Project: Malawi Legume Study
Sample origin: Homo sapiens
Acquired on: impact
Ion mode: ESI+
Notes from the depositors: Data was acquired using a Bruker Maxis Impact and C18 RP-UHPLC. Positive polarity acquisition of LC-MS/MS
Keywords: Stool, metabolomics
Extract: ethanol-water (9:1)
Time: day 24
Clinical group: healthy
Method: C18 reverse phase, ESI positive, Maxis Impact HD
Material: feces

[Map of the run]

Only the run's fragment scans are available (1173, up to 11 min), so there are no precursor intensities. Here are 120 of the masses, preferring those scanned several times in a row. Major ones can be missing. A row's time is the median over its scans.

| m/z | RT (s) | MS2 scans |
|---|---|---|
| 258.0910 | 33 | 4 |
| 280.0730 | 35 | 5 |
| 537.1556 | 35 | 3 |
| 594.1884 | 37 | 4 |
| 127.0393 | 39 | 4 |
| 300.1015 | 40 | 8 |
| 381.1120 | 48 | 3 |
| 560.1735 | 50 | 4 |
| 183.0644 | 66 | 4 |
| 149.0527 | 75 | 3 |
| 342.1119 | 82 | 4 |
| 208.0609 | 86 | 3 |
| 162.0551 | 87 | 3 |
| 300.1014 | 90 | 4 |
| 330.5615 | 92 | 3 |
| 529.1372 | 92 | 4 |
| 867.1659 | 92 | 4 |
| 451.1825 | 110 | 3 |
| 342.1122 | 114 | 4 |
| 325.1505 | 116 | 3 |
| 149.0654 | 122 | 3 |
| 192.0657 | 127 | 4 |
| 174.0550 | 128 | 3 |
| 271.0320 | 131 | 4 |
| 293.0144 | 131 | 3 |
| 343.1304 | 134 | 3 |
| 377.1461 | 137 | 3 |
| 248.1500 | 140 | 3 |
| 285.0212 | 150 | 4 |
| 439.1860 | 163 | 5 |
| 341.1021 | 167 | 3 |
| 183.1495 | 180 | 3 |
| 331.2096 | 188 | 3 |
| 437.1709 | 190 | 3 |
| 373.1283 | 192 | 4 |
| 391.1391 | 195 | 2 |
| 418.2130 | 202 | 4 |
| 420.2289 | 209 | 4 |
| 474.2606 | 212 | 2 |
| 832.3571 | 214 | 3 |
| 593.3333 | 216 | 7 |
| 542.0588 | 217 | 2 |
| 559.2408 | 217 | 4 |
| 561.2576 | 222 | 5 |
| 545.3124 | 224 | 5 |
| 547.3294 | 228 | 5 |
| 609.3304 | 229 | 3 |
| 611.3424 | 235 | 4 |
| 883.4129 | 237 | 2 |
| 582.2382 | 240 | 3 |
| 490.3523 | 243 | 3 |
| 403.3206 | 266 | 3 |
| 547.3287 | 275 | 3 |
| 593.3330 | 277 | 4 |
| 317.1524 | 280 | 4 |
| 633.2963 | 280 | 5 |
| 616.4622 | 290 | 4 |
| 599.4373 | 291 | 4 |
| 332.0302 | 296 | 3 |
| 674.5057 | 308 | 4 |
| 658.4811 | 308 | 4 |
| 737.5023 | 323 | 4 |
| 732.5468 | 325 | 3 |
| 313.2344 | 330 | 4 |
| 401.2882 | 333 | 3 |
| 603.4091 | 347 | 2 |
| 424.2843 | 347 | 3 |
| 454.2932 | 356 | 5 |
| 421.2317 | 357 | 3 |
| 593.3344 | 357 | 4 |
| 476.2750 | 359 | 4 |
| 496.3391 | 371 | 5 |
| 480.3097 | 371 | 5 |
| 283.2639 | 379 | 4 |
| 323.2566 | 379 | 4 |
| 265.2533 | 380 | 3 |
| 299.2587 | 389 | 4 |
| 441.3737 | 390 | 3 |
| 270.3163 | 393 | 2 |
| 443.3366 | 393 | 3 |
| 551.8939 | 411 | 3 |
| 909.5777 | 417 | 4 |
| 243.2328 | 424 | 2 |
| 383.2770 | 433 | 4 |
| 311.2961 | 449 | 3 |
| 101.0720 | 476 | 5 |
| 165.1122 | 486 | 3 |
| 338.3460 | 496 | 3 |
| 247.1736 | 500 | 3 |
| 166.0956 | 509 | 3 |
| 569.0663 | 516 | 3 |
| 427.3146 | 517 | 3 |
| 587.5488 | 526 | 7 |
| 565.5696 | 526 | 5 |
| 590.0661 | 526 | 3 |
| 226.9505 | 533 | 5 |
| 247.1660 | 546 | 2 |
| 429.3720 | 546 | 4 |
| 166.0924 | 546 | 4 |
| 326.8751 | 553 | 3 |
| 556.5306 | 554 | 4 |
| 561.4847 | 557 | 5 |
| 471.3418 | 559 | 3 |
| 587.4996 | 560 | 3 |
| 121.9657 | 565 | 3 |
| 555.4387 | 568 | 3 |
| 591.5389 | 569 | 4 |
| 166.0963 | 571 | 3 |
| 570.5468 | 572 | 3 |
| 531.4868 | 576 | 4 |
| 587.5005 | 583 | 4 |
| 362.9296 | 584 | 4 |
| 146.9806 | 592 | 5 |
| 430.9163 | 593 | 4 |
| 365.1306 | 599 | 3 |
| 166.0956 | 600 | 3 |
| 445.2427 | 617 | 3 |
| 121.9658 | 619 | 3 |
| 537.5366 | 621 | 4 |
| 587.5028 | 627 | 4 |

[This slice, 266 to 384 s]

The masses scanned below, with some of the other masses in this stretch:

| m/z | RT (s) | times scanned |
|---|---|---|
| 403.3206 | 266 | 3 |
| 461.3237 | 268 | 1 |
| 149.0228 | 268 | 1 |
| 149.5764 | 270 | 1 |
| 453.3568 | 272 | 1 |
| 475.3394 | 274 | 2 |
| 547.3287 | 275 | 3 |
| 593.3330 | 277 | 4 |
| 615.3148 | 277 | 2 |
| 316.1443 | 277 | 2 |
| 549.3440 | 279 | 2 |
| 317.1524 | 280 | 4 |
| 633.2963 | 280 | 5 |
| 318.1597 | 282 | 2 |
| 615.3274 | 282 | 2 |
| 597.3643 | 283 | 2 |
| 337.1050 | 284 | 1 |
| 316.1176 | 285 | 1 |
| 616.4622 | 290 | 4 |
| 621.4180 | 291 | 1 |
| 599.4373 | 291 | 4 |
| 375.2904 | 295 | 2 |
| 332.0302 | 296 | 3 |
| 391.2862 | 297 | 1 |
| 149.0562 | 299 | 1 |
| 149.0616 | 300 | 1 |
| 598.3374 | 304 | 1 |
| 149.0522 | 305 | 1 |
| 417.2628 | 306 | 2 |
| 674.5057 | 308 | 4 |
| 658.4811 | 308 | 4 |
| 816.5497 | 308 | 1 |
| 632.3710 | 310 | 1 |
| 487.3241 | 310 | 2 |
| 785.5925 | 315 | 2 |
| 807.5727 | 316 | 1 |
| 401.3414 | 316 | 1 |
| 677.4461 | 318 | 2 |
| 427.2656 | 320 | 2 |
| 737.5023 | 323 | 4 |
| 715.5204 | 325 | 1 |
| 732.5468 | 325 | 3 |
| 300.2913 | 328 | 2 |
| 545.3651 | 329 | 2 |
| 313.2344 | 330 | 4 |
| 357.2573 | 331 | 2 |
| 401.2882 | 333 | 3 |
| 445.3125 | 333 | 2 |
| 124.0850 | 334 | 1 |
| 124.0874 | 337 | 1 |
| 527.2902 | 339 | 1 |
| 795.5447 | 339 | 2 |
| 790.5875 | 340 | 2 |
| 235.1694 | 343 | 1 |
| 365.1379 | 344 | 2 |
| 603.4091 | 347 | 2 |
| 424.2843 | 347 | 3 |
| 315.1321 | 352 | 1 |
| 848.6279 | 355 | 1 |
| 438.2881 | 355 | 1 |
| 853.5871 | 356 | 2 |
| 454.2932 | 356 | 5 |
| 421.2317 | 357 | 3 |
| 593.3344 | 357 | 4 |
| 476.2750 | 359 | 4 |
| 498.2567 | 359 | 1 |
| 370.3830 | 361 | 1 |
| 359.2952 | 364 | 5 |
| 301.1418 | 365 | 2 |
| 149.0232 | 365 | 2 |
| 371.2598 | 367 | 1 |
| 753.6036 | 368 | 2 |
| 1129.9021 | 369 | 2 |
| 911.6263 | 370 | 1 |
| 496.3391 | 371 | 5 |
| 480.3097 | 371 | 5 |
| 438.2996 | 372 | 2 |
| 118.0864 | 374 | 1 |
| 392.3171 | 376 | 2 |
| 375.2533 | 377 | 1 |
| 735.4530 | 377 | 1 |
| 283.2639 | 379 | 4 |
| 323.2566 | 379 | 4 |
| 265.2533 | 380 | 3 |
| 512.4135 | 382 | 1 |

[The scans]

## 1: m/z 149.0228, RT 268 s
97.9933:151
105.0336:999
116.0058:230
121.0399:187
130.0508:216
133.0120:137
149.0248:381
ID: Best ion formula, uncertain: C8H5O3+.
Annotated peaks:
m/z 149.0248 precursor
m/z 105.0336 C7H5O+

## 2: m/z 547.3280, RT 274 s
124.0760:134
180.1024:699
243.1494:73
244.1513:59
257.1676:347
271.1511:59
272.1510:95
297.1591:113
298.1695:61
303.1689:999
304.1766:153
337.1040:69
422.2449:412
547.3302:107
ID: Best ion formula, uncertain: C32H43N4O4+.
Annotated peaks:
m/z 547.3302 precursor
m/z 303.1689 C17H23N2O3+
m/z 297.1591 C18H21N2O2+
m/z 243.1494 C15H19N2O+
m/z 180.1024 C10H14NO2+
m/z 124.0760 C7H10NO+

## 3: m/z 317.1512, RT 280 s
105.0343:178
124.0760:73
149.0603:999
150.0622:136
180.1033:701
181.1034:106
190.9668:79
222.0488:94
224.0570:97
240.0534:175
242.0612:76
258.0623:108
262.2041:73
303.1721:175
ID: Ranked ion formulas (unconfirmed): C17H21N2O4+ 0.26.

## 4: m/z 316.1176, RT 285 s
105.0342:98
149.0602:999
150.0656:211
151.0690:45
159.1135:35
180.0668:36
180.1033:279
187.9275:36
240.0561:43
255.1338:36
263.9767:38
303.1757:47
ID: Best ion formula, uncertain: C17H18NO5+.
Annotated peaks:
m/z 180.1033 C10H14NO2+
m/z 149.0602 C9H9O2+
m/z 105.0342 C7H5O+

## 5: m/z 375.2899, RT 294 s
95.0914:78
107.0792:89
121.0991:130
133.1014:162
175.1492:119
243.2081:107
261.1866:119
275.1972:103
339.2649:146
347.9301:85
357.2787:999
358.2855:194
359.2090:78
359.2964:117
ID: Composition C24H39O3+; not identified further. Likely class: Steroids and steroid derivatives.
Annotated peaks:
m/z 357.2787 C24H37O2+
m/z 261.1866 C17H25O2+
m/z 175.1492 C13H19+
m/z 133.1014 C10H13+

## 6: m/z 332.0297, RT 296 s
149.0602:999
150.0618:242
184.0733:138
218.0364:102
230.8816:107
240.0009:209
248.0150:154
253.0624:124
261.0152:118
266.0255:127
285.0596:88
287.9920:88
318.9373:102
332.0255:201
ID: Likely formula C14H9ClF3NO3 ([M+H]+, ion C14H10ClF3NO3+). This scan alone may not settle the call.
Ranked candidates for C14H9ClF3NO3 [M+H]+:
8-hydroxyefavirenz, O=C1Nc2c(O)cc(Cl)cc2C(C#CC2CC2)(C(F)(F)F)O1 15%
O=C1Nc2cc(O)c(Cl)cc2C(C#CC2CC2)(C(F)(F)F)O1 11%
something else 74%

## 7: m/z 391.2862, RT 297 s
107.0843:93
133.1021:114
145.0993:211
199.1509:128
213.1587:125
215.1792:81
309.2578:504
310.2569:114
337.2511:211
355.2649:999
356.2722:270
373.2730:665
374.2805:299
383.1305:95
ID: [M+H]+ of C24H38O4. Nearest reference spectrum 12-Ketolithocholic acid, CC(CCC(=O)O)C1CCC2C3CCC4CC(O)CCC4(C)C3CC(=O)C12C; the fit is partial, so an isomer is as likely.
Annotated peaks:
m/z 373.2730 C24H37O3+
m/z 355.2649 C24H35O2+
m/z 337.2511 C24H33O+
m/z 309.2578 C23H33+
m/z 215.1792 C16H23+

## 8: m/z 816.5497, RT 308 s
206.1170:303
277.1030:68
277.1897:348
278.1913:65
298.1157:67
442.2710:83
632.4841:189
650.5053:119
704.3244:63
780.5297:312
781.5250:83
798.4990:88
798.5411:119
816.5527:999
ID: Neutral losses: H2O to 798.5411, 2 H2O to 780.5297.

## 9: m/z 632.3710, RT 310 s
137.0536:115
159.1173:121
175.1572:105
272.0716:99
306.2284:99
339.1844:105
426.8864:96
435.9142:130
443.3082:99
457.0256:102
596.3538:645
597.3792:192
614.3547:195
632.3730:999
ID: Low-mass fragments fit 159.1173 C12H15+.

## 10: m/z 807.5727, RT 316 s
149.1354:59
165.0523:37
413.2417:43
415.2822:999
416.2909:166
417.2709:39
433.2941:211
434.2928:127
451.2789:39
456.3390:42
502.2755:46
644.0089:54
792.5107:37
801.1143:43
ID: Best ion formula, uncertain: C48H80NaO8+.

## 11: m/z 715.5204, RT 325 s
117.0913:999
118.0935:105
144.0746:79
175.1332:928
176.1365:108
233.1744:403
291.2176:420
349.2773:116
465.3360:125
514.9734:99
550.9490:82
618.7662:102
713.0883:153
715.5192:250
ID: Tentatively PPG (12), CC(O)COC(C)COC(C)COC(C)COC(C)COC(C)COC(C)COC(C)COC(C)COC(C)COC(C)COC(C)CO (C36H74O13, [M+H]+).
Annotated peaks:
m/z 715.5192 precursor
m/z 291.2176 C15H31O5+
m/z 233.1744 C12H25O4+
m/z 175.1332 C9H19O3+
m/z 117.0913 C6H13O2+
Ranked candidates for C36H74O13 [M+H]+:
PPG (12), CC(O)COC(C)COC(C)COC(C)COC(C)COC(C)COC(C)COC(C)COC(C)COC(C)COC(C)COC(C)CO 60%
something else 40%

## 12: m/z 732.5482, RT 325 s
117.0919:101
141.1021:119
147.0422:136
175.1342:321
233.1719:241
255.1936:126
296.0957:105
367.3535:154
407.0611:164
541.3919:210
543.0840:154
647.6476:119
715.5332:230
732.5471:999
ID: Elutes with scan 11, and together they fit one molecule, C36H74O13, as [M+H]+ there and [M+NH4]+ here. The ion is then C36H78NO13+.

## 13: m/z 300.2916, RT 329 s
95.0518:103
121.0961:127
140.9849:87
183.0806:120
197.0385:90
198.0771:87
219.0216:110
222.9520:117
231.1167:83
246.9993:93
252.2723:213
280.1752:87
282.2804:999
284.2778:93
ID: Likely formula C18H37NO2 ([M+H]+, ion C18H38NO2+).
Annotated peaks:
m/z 282.2804 C18H36NO+

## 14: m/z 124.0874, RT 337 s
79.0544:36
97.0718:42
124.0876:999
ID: Composition C6H10N3+; not identified further. This scan alone may not settle the call.

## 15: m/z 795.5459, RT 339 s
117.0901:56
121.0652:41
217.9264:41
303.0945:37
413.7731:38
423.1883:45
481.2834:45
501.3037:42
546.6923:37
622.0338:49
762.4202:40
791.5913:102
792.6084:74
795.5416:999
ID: Best ion formula, uncertain: C39H80NaO14+. Another ion of the same compound would help confirm this.

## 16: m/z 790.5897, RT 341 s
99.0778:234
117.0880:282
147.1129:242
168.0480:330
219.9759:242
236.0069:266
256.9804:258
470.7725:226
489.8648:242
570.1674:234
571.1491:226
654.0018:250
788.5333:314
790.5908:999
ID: Best ion formula, uncertain: C39H84NO14+. Another ion of the same compound would help confirm this. Much of the strong signal is not assigned to this ion.

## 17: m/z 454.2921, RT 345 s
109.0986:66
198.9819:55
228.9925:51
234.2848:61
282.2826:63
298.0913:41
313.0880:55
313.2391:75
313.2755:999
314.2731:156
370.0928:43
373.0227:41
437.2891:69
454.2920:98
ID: Lipid: LPE 16:0 (C21H44NO7P, [M+H]+).
Annotated peaks:
m/z 454.2920 precursor
m/z 313.2755 C19H37O3+
m/z 313.2391 C18H33O4+

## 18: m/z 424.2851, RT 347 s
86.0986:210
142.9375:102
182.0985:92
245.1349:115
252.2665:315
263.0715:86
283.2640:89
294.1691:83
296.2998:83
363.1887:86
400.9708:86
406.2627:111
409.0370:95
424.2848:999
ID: Best ion formula, uncertain: C20H43NO6P+. This scan alone may not settle the call.

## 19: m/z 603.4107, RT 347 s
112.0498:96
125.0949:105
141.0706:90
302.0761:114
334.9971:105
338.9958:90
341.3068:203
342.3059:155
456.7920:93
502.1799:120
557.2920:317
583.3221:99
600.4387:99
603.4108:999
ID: Low-mass fragments fit 141.0706 C11H9+, 112.0498 C4H6N3O+.

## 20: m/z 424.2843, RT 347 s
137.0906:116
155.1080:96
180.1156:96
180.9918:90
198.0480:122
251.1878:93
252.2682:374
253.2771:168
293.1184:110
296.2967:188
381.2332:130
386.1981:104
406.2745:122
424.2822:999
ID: Best ion formula, uncertain: C20H43NO6P+. This scan alone may not settle the call.

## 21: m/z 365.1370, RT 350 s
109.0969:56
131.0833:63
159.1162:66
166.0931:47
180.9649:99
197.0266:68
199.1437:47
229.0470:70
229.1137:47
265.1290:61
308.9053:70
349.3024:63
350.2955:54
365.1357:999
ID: Composition C20H22NaO5+; not identified further. Another ion of the same compound would help confirm this.

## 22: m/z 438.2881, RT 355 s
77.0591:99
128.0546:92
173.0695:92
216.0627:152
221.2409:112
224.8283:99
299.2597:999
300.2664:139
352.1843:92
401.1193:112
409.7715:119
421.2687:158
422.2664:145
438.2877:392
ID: Low-mass fragments fit 77.0591 C3H9O2+.

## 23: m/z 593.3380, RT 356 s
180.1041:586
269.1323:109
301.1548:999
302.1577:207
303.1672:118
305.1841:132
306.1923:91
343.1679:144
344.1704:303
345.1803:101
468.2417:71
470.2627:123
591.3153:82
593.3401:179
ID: Likely formula C33H44N4O6 ([M+H]+, ion C33H45N4O6+). Likely class: Tetrapyrroles and derivatives. This scan alone may not settle the call.
Annotated peaks:
m/z 593.3401 precursor
m/z 470.2627 C26H36N3O5+
m/z 345.1803 C19H25N2O4+
m/z 306.1923 C14H28NO6+
m/z 303.1672 C12H23N4O5+
m/z 301.1548 C17H21N2O3+
m/z 269.1323 C21H17+
Ranked candidates for C33H44N4O6 [M+H]+:
CCC1=C(C)C(Cc2[nH]c(Cc3[nH]c(CC4NC(=O)C(C)C4CC)c(C)c3CCC(=O)O)c(CCC(=O)O)c2C)=NC1=O 27%
CCC1=C(C)C(Cc2[nH]c(Cc3[nH]c(CC4NC(=O)C(CC)=C4C)c(C)c3CCC(=O)O)c(CCC(=O)O)c2C)NC1=O 5%
something else 68%

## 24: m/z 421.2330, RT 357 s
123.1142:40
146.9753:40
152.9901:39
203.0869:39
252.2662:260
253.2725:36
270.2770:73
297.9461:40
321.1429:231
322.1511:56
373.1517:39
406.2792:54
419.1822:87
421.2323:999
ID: Best ion formula, uncertain: C18H39NaO7P+.

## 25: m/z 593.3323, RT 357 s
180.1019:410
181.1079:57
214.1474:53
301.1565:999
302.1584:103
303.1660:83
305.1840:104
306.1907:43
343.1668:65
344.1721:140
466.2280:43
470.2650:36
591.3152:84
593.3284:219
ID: Tentatively Urobilinogen, CCC1=C(C)C(Cc2[nH]c(Cc3[nH]c(CC4NC(=O)C(C)=C4CC)c(C)c3CCC(=O)O)c(CCC(=O)O)c2C)NC1=O (C33H44N4O6, [M+H]+). Likely class: Tetrapyrroles and derivatives.
Annotated peaks:
m/z 593.3284 precursor
m/z 306.1907 C14H28NO6+
m/z 303.1660 C12H23N4O5+
m/z 180.1019 C10H14NO2+
Ranked candidates for C33H44N4O6 [M+H]+:
Urobilinogen, CCC1=C(C)C(Cc2[nH]c(Cc3[nH]c(CC4NC(=O)C(C)=C4CC)c(C)c3CCC(=O)O)c(CCC(=O)O)c2C)NC1=O 58%
CCC1=C(C)C(Cc2[nH]c(Cc3[nH]c(CC4NC(=O)C(CC)=C4C)c(C)c3CCC(=O)O)c(CCC(=O)O)c2C)NC1=O 4%
something else 38%

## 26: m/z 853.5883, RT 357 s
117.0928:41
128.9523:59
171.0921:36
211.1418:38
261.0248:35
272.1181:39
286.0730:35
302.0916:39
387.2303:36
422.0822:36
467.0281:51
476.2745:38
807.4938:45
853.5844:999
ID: Composition C42H86NaO15+; not identified further. Another ion of the same compound would help confirm this.

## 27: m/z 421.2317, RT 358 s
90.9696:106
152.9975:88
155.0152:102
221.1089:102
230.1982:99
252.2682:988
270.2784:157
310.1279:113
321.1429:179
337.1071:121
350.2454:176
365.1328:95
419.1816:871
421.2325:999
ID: Composition C18H39NaO7P+; not identified further. This scan alone may not settle the call.

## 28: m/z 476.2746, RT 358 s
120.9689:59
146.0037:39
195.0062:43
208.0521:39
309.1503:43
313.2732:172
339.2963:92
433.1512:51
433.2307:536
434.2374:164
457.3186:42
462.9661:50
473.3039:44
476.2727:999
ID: This mass peaks at the same time as that of scan 17, and the two masses fit one molecule, C21H44NO7P, as [M+H]+ there and [M+Na]+ here. Probably LPE 16:0, C21H44NO7P, as [M+Na]+.
Annotated peaks:
m/z 476.2727 precursor
m/z 433.2307 C19H39NaO7P+
m/z 313.2732 C19H37O3+
m/z 120.9689 C2H2O4P+

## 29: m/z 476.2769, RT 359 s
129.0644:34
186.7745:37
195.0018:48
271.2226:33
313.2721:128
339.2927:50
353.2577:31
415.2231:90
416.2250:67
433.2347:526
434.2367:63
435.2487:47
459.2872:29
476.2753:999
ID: This mass peaks at the same time as that of scan 17, and together they fit one molecule, C21H44NO7P, as [M+H]+ there and [M+Na]+ here. A weak lead: LPE 16:0, C21H44NO7P, [M+Na]+.
Annotated peaks:
m/z 476.2753 precursor
m/z 433.2347 C19H39NaO7P+
m/z 415.2231 C19H37NaO6P+
m/z 313.2721 C19H37O3+
m/z 195.0018 C3H9NaO6P+

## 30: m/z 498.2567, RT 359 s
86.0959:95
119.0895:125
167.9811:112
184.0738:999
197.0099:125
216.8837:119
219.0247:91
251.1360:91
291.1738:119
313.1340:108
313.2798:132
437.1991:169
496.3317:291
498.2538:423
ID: This mass peaks at the same time as that of scan 17, and together they fit one molecule, C21H44NO7P, as [M+H]+ there and [M+2Na-H]+ here. Without that clue: Low-mass fragments fit 86.0959 C5H12N+.

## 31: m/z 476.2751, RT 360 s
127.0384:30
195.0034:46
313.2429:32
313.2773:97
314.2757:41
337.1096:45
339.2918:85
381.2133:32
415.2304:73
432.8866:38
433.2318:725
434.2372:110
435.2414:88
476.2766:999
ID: This mass peaks at the same time as that of scan 17, and together they fit one molecule, C21H44NO7P, as [M+H]+ there and [M+Na]+ here. Probably LPE 16:0, C21H44NO7P, as [M+Na]+.
Annotated peaks:
m/z 476.2766 precursor
m/z 433.2318 C19H39NaO7P+
m/z 195.0034 C3H9NaO6P+
m/z 127.0384 C6H7O3+

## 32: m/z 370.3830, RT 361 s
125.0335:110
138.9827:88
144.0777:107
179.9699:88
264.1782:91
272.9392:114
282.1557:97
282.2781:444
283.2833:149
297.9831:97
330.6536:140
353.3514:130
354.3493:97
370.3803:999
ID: No annotation.

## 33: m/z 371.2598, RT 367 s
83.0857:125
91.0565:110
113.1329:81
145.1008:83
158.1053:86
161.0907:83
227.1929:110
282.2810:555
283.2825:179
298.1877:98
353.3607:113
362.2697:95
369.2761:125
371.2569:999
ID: Low-mass fragments fit 145.1008 C11H13+, 113.1329 C8H17+, 83.0857 C6H11+.

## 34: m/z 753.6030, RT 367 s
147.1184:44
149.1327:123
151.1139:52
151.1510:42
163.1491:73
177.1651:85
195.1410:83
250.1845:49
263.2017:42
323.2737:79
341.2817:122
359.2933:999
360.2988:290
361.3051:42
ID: Composition C48H81O6+; not identified further. Likely class: Steroids and steroid derivatives.
Annotated peaks:
m/z 359.2933 C24H39O2+
m/z 341.2817 C24H37O+
m/z 323.2737 C24H35+
m/z 263.2017 C17H27O2+
m/z 177.1651 C13H21+
m/z 163.1491 C12H19+
m/z 149.1327 C11H17+

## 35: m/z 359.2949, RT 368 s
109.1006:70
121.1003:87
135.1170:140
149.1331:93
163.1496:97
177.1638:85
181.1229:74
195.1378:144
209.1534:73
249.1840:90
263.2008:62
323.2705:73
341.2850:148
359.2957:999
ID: Composition C24H39O2+; not identified further. Likely class: Steroids and steroid derivatives.
Annotated peaks:
m/z 359.2957 precursor
m/z 341.2850 C24H37O+
m/z 263.2008 C17H27O2+
m/z 249.1840 C16H25O2+
m/z 209.1534 C13H21O2+
m/z 195.1378 C12H19O2+
m/z 181.1229 C11H17O2+
m/z 177.1638 C13H21+
m/z 149.1331 C11H17+
m/z 135.1170 C10H15+
m/z 121.1003 C9H13+
m/z 109.1006 C8H13+

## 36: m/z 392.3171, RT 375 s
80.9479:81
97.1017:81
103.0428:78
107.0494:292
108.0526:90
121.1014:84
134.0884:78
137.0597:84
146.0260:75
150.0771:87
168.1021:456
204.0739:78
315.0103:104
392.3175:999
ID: Best ion formula, uncertain: C24H42NO3+.

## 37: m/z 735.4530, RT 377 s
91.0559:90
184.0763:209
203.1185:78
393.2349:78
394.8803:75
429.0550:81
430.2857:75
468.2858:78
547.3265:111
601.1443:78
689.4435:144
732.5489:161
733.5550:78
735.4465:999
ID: Neutral losses: CH2O2 to 689.4435.

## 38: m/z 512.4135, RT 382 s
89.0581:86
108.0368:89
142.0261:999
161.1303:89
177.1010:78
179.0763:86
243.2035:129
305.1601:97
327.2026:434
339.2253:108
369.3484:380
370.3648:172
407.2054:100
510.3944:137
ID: Best ion formula, uncertain: C26H58NO8+. This scan alone may not settle the call.
Annotated peaks:
m/z 327.2026 C14H31O8+
Ranked candidates for C26H54O8 [M+NH4]+:
Dodecylheptaglycol, CCCCCCCCCCCCOCCOCCOCCOCCOCCOCCOCCO 25%
something else 75%

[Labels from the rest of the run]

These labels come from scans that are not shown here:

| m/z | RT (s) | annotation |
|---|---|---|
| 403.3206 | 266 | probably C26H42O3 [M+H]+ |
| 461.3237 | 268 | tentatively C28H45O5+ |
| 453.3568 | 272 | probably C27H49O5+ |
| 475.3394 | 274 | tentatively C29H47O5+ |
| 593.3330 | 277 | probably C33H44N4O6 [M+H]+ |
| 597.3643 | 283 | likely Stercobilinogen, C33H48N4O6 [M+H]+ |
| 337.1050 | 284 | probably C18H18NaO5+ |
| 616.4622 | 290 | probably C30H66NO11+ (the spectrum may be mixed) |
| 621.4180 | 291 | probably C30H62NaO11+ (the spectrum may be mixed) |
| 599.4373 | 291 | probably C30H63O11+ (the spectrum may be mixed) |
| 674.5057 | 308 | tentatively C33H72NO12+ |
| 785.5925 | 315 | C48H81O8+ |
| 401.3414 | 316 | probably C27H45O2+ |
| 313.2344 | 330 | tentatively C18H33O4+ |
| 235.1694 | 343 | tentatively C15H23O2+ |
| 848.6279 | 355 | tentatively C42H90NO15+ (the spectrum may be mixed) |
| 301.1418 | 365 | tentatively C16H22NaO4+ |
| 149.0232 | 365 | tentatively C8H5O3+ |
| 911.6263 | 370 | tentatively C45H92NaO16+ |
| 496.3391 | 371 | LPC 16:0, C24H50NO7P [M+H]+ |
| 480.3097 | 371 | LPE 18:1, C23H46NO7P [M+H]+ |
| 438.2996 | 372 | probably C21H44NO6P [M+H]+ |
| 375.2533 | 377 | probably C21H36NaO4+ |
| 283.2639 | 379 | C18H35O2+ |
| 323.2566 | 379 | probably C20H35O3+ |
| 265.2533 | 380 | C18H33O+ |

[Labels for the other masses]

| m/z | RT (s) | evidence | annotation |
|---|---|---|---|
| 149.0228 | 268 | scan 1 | tentatively C8H5O3+ |
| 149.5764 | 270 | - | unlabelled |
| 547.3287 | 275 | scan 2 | tentatively C32H43N4O4+ |
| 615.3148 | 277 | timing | probably [M+Na]+ of the molecule that gives 593.3330 (C33H44N4O6) |
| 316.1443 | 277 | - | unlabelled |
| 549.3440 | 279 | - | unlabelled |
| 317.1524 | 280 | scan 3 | unlabelled |
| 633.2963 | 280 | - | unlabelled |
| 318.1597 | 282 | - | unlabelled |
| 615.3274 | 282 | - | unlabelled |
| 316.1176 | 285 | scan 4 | tentatively C17H18NO5+ |
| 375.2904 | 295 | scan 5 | C24H39O3+ |
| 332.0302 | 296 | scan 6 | probably C14H9ClF3NO3 [M+H]+ |
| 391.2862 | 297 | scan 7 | tentatively 12-Ketolithocholic acid or an isomer, C24H38O4 [M+H]+ |
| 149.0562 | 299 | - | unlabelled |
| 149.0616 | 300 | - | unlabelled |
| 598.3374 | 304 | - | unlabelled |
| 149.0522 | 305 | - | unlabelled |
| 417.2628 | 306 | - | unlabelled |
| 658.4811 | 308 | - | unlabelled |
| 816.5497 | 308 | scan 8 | unlabelled |
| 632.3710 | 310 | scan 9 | unlabelled |
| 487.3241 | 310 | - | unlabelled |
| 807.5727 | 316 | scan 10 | tentatively C48H80NaO8+ |
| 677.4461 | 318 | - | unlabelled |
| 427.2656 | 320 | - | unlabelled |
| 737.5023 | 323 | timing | probably [M+Na]+ of the molecule that gives 715.5204 (tentatively PPG (12)), usually a lab contaminant |
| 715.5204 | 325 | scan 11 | tentatively PPG (12), C36H74O13 [M+H]+, usually a lab contaminant |
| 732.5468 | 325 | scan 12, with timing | probably [M+NH4]+ of the molecule that gives 715.5204 (tentatively PPG (12)), usually a lab contaminant |
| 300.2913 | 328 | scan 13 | probably C18H37NO2 [M+H]+ |
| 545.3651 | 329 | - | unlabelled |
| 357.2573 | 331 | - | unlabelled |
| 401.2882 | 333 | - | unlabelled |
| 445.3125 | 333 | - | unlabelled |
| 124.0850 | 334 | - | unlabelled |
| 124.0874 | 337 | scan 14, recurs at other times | probably C6H10N3+ (perhaps background, or a peak's tail) |
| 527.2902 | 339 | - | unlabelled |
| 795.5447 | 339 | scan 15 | tentatively C39H80NaO14+ |
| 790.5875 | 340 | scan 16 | tentatively C39H84NO14+ (the spectrum may be mixed) |
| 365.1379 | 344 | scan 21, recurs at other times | probably C20H22NaO5+ (perhaps background, or a peak's tail) |
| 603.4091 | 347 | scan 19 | unlabelled |
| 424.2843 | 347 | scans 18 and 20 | tentatively C20H43NO6P+ |
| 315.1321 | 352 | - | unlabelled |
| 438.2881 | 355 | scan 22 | unlabelled |
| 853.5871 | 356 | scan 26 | probably C42H86NaO15+ |
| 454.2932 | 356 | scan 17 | LPE 16:0, C21H44NO7P [M+H]+ |
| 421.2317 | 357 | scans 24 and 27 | tentatively C18H39NaO7P+ |
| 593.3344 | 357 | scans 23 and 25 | tentatively Urobilinogen, C33H44N4O6 [M+H]+ |
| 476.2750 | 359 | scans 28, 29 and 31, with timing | probably [M+Na]+ of the molecule that gives 454.2932 (LPE 16:0) |
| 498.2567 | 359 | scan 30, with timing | probably [M+2Na-H]+ of the molecule that gives 454.2932 (LPE 16:0) |
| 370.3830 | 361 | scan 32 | unlabelled |
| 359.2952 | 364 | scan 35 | C24H39O2+ |
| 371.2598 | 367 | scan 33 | unlabelled |
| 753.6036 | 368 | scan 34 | C48H81O6+ |
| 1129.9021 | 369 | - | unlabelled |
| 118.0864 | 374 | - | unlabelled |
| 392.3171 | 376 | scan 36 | tentatively C24H42NO3+ |
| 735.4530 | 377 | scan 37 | unlabelled |
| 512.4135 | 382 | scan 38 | tentatively C26H58NO8+ |

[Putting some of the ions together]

- At 277 s, 2 masses probably come from one molecule, C33H44N4O6: 593.3330 [M+H]+ and 615.3148 [M+Na]+.
- At 325 s, 3 masses probably come from one molecule, tentatively PPG (12) (C36H74O13), usually a lab contaminant: 715.5204 [M+H]+, 737.5023 [M+Na]+ and 732.5468 [M+NH4]+.
- At 356 s, 3 masses probably come from one molecule, LPE 16:0 (C21H44NO7P): 454.2932 [M+H]+, 476.2750 [M+Na]+ and 498.2567 [M+2Na-H]+.